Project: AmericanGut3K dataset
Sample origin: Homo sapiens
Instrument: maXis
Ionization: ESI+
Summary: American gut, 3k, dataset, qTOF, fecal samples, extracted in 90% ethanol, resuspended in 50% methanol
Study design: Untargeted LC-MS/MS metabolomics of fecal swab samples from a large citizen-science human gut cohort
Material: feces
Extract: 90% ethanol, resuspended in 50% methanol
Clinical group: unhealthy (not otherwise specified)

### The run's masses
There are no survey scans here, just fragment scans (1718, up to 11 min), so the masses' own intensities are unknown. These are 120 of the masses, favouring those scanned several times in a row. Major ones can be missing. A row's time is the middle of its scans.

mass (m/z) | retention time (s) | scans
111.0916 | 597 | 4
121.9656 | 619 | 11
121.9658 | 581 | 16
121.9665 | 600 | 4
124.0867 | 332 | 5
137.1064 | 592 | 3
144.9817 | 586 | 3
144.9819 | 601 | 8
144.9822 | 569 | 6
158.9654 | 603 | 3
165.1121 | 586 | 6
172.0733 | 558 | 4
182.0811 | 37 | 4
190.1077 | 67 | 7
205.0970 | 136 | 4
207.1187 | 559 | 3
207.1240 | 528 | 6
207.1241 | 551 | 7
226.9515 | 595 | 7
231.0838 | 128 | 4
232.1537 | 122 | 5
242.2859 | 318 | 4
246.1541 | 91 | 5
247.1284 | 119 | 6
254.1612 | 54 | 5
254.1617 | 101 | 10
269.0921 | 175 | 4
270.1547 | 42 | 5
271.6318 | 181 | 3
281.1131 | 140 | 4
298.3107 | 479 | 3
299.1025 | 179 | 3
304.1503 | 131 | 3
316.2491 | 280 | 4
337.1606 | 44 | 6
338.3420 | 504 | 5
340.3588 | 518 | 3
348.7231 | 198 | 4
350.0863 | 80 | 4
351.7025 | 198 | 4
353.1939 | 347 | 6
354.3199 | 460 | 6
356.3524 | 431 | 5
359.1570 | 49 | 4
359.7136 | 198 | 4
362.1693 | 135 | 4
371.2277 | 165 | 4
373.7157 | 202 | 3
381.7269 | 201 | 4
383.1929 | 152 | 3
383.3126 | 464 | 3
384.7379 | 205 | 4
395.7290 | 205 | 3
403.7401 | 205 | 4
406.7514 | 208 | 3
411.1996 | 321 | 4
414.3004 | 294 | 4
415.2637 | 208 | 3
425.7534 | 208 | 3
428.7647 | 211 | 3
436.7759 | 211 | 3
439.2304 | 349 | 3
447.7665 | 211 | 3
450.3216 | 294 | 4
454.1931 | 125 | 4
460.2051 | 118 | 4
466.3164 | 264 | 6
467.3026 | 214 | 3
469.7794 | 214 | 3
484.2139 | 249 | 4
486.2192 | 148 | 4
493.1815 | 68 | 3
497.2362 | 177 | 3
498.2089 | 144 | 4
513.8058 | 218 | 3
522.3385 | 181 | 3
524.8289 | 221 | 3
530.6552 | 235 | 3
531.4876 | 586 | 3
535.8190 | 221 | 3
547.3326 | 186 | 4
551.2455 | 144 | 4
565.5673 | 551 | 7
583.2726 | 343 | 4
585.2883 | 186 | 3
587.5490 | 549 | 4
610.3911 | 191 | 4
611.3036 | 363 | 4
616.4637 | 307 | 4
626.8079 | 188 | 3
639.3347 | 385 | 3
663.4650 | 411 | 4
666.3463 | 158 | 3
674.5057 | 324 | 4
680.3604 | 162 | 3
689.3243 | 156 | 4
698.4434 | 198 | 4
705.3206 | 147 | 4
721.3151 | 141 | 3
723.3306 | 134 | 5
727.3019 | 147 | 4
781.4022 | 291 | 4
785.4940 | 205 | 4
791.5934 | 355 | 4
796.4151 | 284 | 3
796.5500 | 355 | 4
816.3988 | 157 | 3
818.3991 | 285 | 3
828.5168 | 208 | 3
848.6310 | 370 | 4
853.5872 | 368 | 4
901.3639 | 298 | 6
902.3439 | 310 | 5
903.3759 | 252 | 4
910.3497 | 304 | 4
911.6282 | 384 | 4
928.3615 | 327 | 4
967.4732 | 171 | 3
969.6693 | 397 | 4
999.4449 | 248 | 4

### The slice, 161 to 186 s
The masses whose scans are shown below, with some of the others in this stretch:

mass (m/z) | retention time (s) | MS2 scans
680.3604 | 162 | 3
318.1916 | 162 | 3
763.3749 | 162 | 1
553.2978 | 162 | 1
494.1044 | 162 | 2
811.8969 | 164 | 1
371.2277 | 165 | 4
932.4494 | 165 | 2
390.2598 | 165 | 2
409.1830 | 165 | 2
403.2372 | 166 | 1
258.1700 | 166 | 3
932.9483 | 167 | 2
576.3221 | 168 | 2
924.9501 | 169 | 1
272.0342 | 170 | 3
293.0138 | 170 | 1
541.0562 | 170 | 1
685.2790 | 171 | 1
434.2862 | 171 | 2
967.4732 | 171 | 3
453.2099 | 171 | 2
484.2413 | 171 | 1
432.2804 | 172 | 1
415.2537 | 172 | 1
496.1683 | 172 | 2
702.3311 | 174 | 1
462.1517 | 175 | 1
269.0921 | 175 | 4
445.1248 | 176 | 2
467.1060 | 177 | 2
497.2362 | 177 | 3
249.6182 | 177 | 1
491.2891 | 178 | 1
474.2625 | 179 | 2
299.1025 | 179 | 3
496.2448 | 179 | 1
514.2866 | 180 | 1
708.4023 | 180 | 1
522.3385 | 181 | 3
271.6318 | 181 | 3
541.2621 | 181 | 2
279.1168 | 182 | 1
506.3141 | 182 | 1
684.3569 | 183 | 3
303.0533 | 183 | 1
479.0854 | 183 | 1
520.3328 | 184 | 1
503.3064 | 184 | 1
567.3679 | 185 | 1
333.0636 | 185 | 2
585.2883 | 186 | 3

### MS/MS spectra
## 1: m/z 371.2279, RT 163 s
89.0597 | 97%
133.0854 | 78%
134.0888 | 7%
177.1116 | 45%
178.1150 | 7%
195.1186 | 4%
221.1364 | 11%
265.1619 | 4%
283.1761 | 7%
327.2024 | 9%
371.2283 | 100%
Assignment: [M+H]+ of C16H34O9, probably Octaethylene glycol, OCCOCCOCCOCCOCCOCCOCCOCCO. (p = 0.83). Class: Organooxygen compounds. A better scan would help confirm this.
Assigned peaks: 89.0597: C4H9O2+ (*CCOCCO) | 133.0854: C6H13O3+ (*CCOCCOCCO) | 177.1116: C8H17O4+ (*CCOCCOCCOCCO) | 371.2283: C16H35O9+ (precursor)
Candidates for C16H34O9 [M+H]+, with the chance of each: Octaethylene glycol, OCCOCCOCCOCCOCCOCCOCCOCCO (0.83) | not listed (0.17)

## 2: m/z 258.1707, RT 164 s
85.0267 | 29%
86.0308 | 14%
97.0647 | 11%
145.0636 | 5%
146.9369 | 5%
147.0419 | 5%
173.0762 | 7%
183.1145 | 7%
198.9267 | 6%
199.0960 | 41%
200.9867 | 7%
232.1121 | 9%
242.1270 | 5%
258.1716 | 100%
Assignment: Precursor loses C3H9N to 199.0960. Fragments with one fitting formula: 97.0647 C6H9O+.

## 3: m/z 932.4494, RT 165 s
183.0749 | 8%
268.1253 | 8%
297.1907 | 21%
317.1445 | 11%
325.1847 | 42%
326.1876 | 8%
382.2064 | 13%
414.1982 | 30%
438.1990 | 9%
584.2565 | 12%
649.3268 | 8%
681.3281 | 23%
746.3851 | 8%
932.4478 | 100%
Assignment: Ion formula probably C44H70NO20+. (p = 0.53).
Assigned peaks: 268.1253: C21H16+• | 297.1907: C13H29O7+ | 317.1445: C11H25O10+ | 325.1847: C14H29O8+ | 382.2064: C16H32NO9+ | 414.1982: C31H26O+• | 438.1990: C33H26O+• | 649.3268: C27H53O17+ | 681.3281: C31H53O16+ | 746.3851: C40H58O13+• | 932.4478: C44H70NO20+ (precursor)

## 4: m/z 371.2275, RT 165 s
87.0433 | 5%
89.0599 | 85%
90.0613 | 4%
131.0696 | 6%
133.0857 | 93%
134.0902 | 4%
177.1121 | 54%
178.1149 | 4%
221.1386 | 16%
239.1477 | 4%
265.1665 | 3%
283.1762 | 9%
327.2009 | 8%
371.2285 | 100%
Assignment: Ion formula C16H35O9+; adduct and structure open. (p = 0.99). Class: Organooxygen compounds.
Assigned peaks: 87.0433: C4H7O2+ | 89.0599: C4H9O2+ | 131.0696: C6H11O3+ | 133.0857: C6H13O3+ | 177.1121: C8H17O4+ | 221.1386: C10H21O5+ | 239.1477: C10H23O6+ | 327.2009: C14H31O8+ loss of C2H4O | 371.2285: C16H35O9+ (precursor)

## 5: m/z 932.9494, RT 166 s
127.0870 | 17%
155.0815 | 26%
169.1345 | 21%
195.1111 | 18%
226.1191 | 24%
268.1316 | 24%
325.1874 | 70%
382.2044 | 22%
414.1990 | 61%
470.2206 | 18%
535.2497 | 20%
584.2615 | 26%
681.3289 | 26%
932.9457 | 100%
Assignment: Fragments with one fitting formula: 155.0815 C7H11N2O2+, 127.0870 C6H11N2O+.

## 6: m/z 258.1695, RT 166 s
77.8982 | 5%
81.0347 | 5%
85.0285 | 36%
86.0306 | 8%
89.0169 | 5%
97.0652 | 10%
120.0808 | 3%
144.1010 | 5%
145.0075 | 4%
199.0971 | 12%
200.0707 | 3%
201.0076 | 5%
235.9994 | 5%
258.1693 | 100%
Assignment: CAR 6:1, C13H23NO4, [M+H]+; acylcarnitine by its class-specific fragments. Double-bond position and branching are not determined.
Assigned peaks: 85.0285: C4H5O2+ | 97.0652: C6H9O+ | 120.0808: C8H10N+ | 144.1010: C7H14NO2+ | 258.1693: C13H24NO4+ (precursor)

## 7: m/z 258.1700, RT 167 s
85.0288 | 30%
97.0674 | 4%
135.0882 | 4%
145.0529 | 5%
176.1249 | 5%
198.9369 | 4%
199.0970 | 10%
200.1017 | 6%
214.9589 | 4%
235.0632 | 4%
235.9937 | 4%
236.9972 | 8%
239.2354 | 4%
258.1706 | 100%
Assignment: C13H24NO4+; most likely C13H23NO4 as [M+H]+. No structure assigned.

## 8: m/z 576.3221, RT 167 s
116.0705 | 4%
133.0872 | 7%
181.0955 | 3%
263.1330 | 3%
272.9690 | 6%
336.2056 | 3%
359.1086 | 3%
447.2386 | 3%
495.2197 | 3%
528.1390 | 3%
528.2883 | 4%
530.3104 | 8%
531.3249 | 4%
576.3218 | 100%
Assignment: Fragments with one fitting formula: 116.0705 C5H10NO2+.

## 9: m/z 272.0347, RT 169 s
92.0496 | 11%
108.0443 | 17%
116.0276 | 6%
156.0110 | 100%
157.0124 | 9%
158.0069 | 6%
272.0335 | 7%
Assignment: Fragments with one fitting formula: 108.0443 C6H6NO+, 92.0496 C6H6N+. Candidate ion formulas, none certain: C7H15NO6PS+ 0.18.

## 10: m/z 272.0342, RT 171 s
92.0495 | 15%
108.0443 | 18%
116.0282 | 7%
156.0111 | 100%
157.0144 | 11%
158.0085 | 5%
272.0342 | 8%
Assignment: Fragments with one fitting formula: 108.0443 C6H6NO+, 92.0495 C6H6N+. Candidate ion formulas, none certain: C9H10N3O5S+ 0.16.

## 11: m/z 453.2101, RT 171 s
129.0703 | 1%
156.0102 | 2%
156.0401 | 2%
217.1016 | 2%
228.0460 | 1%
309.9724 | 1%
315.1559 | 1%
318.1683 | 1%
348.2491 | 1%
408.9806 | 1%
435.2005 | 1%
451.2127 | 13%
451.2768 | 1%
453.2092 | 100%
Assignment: Ion formula probably C24H31F2O6+. A better scan would help confirm this.

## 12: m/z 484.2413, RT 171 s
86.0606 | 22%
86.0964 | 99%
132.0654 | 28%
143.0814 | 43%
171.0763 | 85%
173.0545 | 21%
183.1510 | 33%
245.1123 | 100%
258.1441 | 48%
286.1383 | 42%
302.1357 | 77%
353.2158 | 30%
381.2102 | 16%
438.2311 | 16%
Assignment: Fragments with one fitting formula: 173.0545 C6H9N2O4+, 171.0763 C7H11N2O3+, 143.0814 C6H11N2O2+, 132.0654 C5H10NO3+, 86.0964 C5H12N+, 86.0606 C4H8NO+. Possible markers: 86.0964 (leucine or isoleucine immonium).

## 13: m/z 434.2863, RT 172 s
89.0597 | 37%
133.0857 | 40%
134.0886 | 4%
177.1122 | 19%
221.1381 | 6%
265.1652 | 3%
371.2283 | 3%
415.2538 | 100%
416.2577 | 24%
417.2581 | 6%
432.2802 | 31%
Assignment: Tentatively Nonaethylene glycol, OCCOCCOCCOCCOCCOCCOCCOCCOCCO (C18H38O10, [M+NH4]+). The selected precursor is its M+2 isotope peak. (p = 0.54)

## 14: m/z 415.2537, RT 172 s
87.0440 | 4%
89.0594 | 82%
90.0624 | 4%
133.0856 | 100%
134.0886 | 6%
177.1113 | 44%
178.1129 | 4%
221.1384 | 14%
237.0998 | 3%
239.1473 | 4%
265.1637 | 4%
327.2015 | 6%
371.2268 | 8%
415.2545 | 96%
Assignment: Putatively Nonaethylene glycol (C18H38O10, [M+H]+): OCCOCCOCCOCCOCCOCCOCCOCCOCCO. Belongs to Organooxygen compounds.
Assigned peaks: 87.0440: C4H7O2+ | 89.0594: C4H9O2+ (*CCOCCO) | 133.0856: C6H13O3+ (*CCOCCOCCO) | 177.1113: C8H17O4+ (*CCOCCOCCOCCO) | 221.1384: C10H21O5+ (*CCOCCOCCOCCOCCO) | 239.1473: C10H23O6+ (*OCCOCCOCCOCCOCCO) | 265.1637: C12H25O6+ (*CCOCCOCCOCCOCCOCCO) | 327.2015: C14H31O8+ (*OCCOCCOCCOCCOCCOCCOCCO) | 371.2268: C16H35O9+ loss of C2H4O | 415.2545: C18H39O10+ (precursor)

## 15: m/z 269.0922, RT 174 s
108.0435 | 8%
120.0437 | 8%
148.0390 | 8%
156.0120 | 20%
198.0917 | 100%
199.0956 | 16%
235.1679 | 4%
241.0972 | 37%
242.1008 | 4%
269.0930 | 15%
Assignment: Precursor loses CO to 241.0972. Candidate ion formulas, none certain: C15H13N2O3+ 0.94. Under C15H13N2O3+: fragments: 241.0972 C14H13N2O2+, 198.0917 C13H12NO+, 148.0390 C8H6NO2+, 120.0437 C7H6NO+, 108.0435 C6H6NO+. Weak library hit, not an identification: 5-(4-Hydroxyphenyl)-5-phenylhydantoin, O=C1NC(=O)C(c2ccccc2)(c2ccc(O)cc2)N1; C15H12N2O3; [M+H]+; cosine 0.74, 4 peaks.

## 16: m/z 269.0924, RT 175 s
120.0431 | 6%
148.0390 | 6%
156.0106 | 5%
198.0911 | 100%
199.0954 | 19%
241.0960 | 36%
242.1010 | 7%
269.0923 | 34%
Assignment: Tentatively 5-(4-Hydroxyphenyl)-5-phenylhydantoin, O=C1NC(=O)C(c2ccccc2)(c2ccc(O)cc2)N1 (C15H12N2O3, [M+H]+). (p = 0.58). Class: Azolidines.
Assigned peaks: 148.0390: C8H6NO2+ | 198.0911: C13H12NO+ loss of C2HNO2 | 241.0960: C14H13N2O2+ loss of CO | 269.0923: C15H13N2O3+ (precursor)
Candidates for C15H12N2O3 [M+H]+, with the chance of each: 5-(4-Hydroxyphenyl)-5-phenylhydantoin, O=C1NC(=O)C(c2ccccc2)(c2ccc(O)cc2)N1 (0.58) | 3'-HPPH, O=C1NC(=O)C(c2ccccc2)(c2cccc(O)c2)N1 (0.07) | not listed (0.35)

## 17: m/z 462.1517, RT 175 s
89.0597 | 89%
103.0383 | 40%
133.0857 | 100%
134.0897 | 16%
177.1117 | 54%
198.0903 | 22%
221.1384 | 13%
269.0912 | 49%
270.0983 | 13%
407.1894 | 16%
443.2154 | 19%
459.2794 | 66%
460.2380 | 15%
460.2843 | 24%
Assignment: Fragments with one fitting formula: 133.0857 C6H13O3+, 103.0383 C4H7O3+, 89.0597 C4H9O2+. Possible markers: 133.0857 (polyethylene glycol unit), 89.0597 (polyethylene glycol unit).

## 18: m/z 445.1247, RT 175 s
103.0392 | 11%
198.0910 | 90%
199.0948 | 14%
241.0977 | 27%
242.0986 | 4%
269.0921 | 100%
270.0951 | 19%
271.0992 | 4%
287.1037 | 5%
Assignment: Precursor loses C6H8O6 to 269.0921. Fragments with one fitting formula: 103.0392 C4H7O3+.

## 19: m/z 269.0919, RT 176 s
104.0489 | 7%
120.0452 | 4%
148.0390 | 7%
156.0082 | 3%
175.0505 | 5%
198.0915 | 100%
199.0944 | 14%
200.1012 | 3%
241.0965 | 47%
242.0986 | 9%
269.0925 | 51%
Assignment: Ion formula C15H13N2O3+; adduct and structure open. (p = 1.00). Class: Azolidines.
Assigned peaks: 104.0489: C7H6N+ | 148.0390: C8H6NO2+ | 175.0505: C9H7N2O2+ loss of C6H6O | 198.0915: C13H12NO+ loss of C2HNO2 | 241.0965: C14H13N2O2+ loss of CO | 269.0925: C15H13N2O3+ (precursor)

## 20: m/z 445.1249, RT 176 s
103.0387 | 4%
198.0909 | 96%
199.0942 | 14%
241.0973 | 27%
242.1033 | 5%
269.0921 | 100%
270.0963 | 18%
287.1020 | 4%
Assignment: Precursor loses C6H8O6 to 269.0921.

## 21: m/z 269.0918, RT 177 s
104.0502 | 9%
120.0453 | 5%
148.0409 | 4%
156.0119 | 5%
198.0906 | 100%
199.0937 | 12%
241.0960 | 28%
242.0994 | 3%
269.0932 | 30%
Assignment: Precursor loses CO to 241.0960. Candidate ion formulas, none certain: C15H13N2O3+ 0.56. The first would be C15H12N2O3 as [M+H]+. Under C15H13N2O3+: assigned product ions: 241.0960 C14H13N2O2+, 198.0906 C13H12NO+, 104.0502 C7H6N+. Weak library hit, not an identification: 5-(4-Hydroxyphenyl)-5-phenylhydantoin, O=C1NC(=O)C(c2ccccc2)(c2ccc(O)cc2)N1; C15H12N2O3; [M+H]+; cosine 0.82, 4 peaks.

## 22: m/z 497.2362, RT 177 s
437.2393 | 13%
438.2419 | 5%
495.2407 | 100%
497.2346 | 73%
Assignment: Ion formula probably C20H42KO11+. This ion alone may not settle the call.

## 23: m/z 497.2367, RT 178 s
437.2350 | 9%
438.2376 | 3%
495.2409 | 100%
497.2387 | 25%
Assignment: Ion formula probably C20H42KO11+. This ion alone may not settle the call. Much of the strong signal is not assigned to this ion.

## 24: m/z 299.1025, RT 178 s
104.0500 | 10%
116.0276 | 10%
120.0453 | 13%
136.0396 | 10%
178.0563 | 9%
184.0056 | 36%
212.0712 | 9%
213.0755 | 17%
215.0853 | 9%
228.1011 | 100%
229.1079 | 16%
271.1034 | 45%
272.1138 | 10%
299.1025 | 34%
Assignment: Ion formula probably C16H15N2O4+.

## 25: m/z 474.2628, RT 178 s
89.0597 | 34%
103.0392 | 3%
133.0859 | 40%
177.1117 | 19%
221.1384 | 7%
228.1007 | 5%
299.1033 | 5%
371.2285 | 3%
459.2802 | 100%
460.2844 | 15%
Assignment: Fragments with one fitting formula: 133.0859 C6H13O3+, 89.0597 C4H9O2+. Possible markers: 133.0859 (polyethylene glycol unit), 89.0597 (polyethylene glycol unit).

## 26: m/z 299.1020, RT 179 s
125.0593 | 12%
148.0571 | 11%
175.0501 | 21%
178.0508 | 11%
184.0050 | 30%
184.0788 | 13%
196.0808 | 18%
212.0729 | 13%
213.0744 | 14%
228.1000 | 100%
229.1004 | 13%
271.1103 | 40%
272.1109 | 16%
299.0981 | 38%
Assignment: Ion formula probably C16H15N2O4+.

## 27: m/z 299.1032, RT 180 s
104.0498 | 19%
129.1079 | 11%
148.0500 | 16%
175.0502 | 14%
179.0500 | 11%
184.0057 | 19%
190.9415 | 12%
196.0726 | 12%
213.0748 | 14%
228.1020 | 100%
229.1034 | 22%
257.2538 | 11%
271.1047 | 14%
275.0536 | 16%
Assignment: Ion formula probably C16H15N2O4+.

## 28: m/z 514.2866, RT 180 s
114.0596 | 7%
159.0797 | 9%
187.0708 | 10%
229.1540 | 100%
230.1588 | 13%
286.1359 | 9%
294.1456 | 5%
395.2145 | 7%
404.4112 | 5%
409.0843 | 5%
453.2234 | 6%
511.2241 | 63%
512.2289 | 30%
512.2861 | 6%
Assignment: Ion formula C23H40N5O8+; adduct and structure open. A better scan would help confirm this.

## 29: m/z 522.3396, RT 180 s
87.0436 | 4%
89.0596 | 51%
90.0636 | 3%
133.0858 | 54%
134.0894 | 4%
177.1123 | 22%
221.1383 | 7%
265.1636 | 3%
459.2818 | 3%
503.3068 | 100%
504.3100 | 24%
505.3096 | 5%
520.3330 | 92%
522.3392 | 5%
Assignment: [M+NH4]+ of C22H46O12, probably undecaethylene glycol, OCCOCCOCCOCCOCCOCCOCCOCCOCCOCCOCCO. The selected precursor is its M+2 isotope peak. (p = 0.71)

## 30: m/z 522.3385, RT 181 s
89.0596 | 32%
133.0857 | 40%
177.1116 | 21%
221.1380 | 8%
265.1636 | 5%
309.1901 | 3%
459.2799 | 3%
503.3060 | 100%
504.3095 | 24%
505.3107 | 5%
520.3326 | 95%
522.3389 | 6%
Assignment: Tentatively undecaethylene glycol, OCCOCCOCCOCCOCCOCCOCCOCCOCCOCCOCCO (C22H46O12, [M+NH4]+). The selected precursor is its M+2 isotope peak. (p = 0.62)

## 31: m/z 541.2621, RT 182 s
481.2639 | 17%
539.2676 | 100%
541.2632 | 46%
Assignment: Ion formula probably C22H46KO12+. A better scan would help confirm this. Much of the strong signal is not assigned to this ion.

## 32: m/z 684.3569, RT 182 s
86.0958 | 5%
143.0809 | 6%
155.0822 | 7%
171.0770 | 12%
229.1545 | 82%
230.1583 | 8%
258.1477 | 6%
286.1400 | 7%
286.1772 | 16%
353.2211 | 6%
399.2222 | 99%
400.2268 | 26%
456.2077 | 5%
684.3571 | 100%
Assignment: C30H50N7O11+; most likely C30H49N7O11 as [M+H]+. No structure assigned. (p = 0.88).
Assigned peaks: 86.0958: C5H12N+ | 143.0809: C6H11N2O2+ | 171.0770: C7H11N2O3+ | 229.1545: C11H21N2O3+ | 258.1477: C16H20NO2+ | 286.1772: C14H20N7+ | 353.2211: C22H29N2O2+ | 456.2077: C19H30N5O8+ | 684.3571: C30H50N7O11+ (precursor)

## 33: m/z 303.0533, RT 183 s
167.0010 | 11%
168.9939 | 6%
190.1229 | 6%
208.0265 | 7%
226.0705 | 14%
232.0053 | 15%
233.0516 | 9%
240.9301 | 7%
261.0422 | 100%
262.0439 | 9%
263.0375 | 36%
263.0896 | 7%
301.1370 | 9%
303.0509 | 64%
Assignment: Ion formula probably C15H12ClN2O3+. (p = 0.56).
Assigned peaks: 167.0010: C7H4ClN2O+ | 261.0422: C13H10ClN2O2+ loss of C2H2O | 303.0509: C15H12ClN2O3+ (precursor)
Candidates for C15H11ClN2O3 [M+H]+, with the chance of each: O=C1CC(=O)N(c2ccc(O)cc2)c2cc(Cl)ccc2N1 (0.32) | not listed (0.68)

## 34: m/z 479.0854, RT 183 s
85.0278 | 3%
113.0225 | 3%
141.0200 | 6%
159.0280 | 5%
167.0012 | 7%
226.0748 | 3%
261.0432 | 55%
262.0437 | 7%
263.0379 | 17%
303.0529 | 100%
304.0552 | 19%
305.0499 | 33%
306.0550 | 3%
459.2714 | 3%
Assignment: Ion formula probably C21H20ClN2O9+. (p = 0.69). Class: Organooxygen compounds.
Assigned peaks: 159.0280: C6H7O5+ | 167.0012: C7H4ClN2O+ | 263.0379: C9H11O9+ | 303.0529: C15H12ClN2O3+

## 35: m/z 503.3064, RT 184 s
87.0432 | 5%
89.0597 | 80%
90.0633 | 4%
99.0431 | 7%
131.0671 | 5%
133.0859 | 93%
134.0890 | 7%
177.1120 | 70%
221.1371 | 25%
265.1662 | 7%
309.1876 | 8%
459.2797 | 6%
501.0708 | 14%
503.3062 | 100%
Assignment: Tentative: undecaethylene glycol (C22H46O12, [M+H]+), C(COCCO)OCCOCCOCCOCCOCCOCCOCCOCCOCCO, or a close isomer. Class: Organooxygen compounds.
Assigned peaks: 87.0432: C4H7O2+ | 89.0597: C4H9O2+ | 133.0859: C6H13O3+ | 177.1120: C8H17O4+ | 221.1371: C10H21O5+ | 503.3062: C22H47O12+ (precursor)

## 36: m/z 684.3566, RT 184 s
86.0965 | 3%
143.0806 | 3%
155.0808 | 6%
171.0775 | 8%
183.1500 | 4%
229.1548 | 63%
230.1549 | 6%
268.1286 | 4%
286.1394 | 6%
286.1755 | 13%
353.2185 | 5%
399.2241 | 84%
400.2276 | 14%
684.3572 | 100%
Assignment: C30H50N7O11+; most likely C30H49N7O11 as [M+H]+. No structure assigned. (p = 0.89).
Assigned peaks: 155.0808: C7H11N2O2+ | 229.1548: C11H21N2O3+ | 353.2185: C17H29N4O4+ | 399.2241: C18H31N4O6+ | 684.3572: C30H50N7O11+ (precursor)

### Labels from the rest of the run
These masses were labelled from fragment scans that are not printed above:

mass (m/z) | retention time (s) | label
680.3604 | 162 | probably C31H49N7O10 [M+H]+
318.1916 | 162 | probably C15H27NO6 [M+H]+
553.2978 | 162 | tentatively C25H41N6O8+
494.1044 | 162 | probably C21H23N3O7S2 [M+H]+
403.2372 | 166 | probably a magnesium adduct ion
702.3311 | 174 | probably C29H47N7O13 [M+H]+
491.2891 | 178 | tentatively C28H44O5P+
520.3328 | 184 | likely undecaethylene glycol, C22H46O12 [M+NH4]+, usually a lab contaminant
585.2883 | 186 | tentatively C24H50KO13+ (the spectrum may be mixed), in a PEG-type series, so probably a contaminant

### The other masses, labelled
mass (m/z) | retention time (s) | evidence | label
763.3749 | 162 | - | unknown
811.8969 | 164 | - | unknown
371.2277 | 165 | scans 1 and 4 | likely Octaethylene glycol, C16H34O9 [M+H]+, usually a lab contaminant
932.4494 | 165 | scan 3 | tentatively C44H70NO20+
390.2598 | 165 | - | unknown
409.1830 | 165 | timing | probably [M+K]+ of the molecule that gives 371.2277 (likely Octaethylene glycol), usually a lab contaminant
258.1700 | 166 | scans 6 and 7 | CAR 6:1, C13H23NO4 [M+H]+
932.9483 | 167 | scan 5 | unknown
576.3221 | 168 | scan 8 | unknown
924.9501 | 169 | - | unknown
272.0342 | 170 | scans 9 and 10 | unknown
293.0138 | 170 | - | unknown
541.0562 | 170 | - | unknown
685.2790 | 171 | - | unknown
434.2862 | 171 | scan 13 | perhaps an isotope peak of C18H42NO10+
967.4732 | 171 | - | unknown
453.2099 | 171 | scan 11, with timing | tentatively C24H31F2O6+, though it may just be [M+K]+ of the molecule that gives 415.2537 (putatively Nonaethylene glycol), usually a lab contaminant
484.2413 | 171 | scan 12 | unknown
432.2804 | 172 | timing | probably [M+NH4]+ of the molecule that gives 415.2537 (putatively Nonaethylene glycol), usually a lab contaminant
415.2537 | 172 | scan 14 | putatively Nonaethylene glycol, C18H38O10 [M+H]+, usually a lab contaminant
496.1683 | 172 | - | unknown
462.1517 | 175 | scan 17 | unknown
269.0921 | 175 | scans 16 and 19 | tentatively 5-(4-Hydroxyphenyl)-5-phenylhydantoin, C15H12N2O3 [M+H]+
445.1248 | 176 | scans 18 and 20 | unknown
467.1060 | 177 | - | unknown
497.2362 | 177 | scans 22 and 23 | tentatively C20H42KO11+, in a PEG-type series, so probably a contaminant
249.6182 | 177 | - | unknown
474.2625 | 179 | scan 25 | unknown
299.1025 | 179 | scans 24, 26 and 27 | tentatively C16H15N2O4+
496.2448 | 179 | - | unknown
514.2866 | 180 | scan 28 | probably C23H40N5O8+
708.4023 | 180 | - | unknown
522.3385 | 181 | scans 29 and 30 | perhaps an isotope peak of C22H50NO12+
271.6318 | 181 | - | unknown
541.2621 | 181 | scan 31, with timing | probably [M+K]+ of the molecule that gives 520.3328 (likely undecaethylene glycol), usually a lab contaminant
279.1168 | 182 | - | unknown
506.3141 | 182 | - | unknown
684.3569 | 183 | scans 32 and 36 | probably C30H49N7O11 [M+H]+
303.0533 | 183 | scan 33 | tentatively C15H12ClN2O3+
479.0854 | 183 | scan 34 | tentatively C21H20ClN2O9+
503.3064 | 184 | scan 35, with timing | probably [M+H]+ of the molecule that gives 520.3328 (likely undecaethylene glycol), usually a lab contaminant
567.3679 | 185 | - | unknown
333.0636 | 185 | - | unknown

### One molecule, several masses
- At 165 s, 2 masses probably come from one molecule, likely Octaethylene glycol (C16H34O9), usually a lab contaminant: 371.2277 [M+H]+ and 409.1830 [M+K]+.
- At 172 s, 2 masses probably come from one molecule, putatively Nonaethylene glycol (C18H38O10), usually a lab contaminant: 415.2537 [M+H]+ and 432.2804 [M+NH4]+.
- At 184 s, 3 masses probably come from one molecule, likely undecaethylene glycol (C22H46O12), usually a lab contaminant: 520.3328 [M+NH4]+, 503.3064 [M+H]+ and 541.2621 [M+K]+.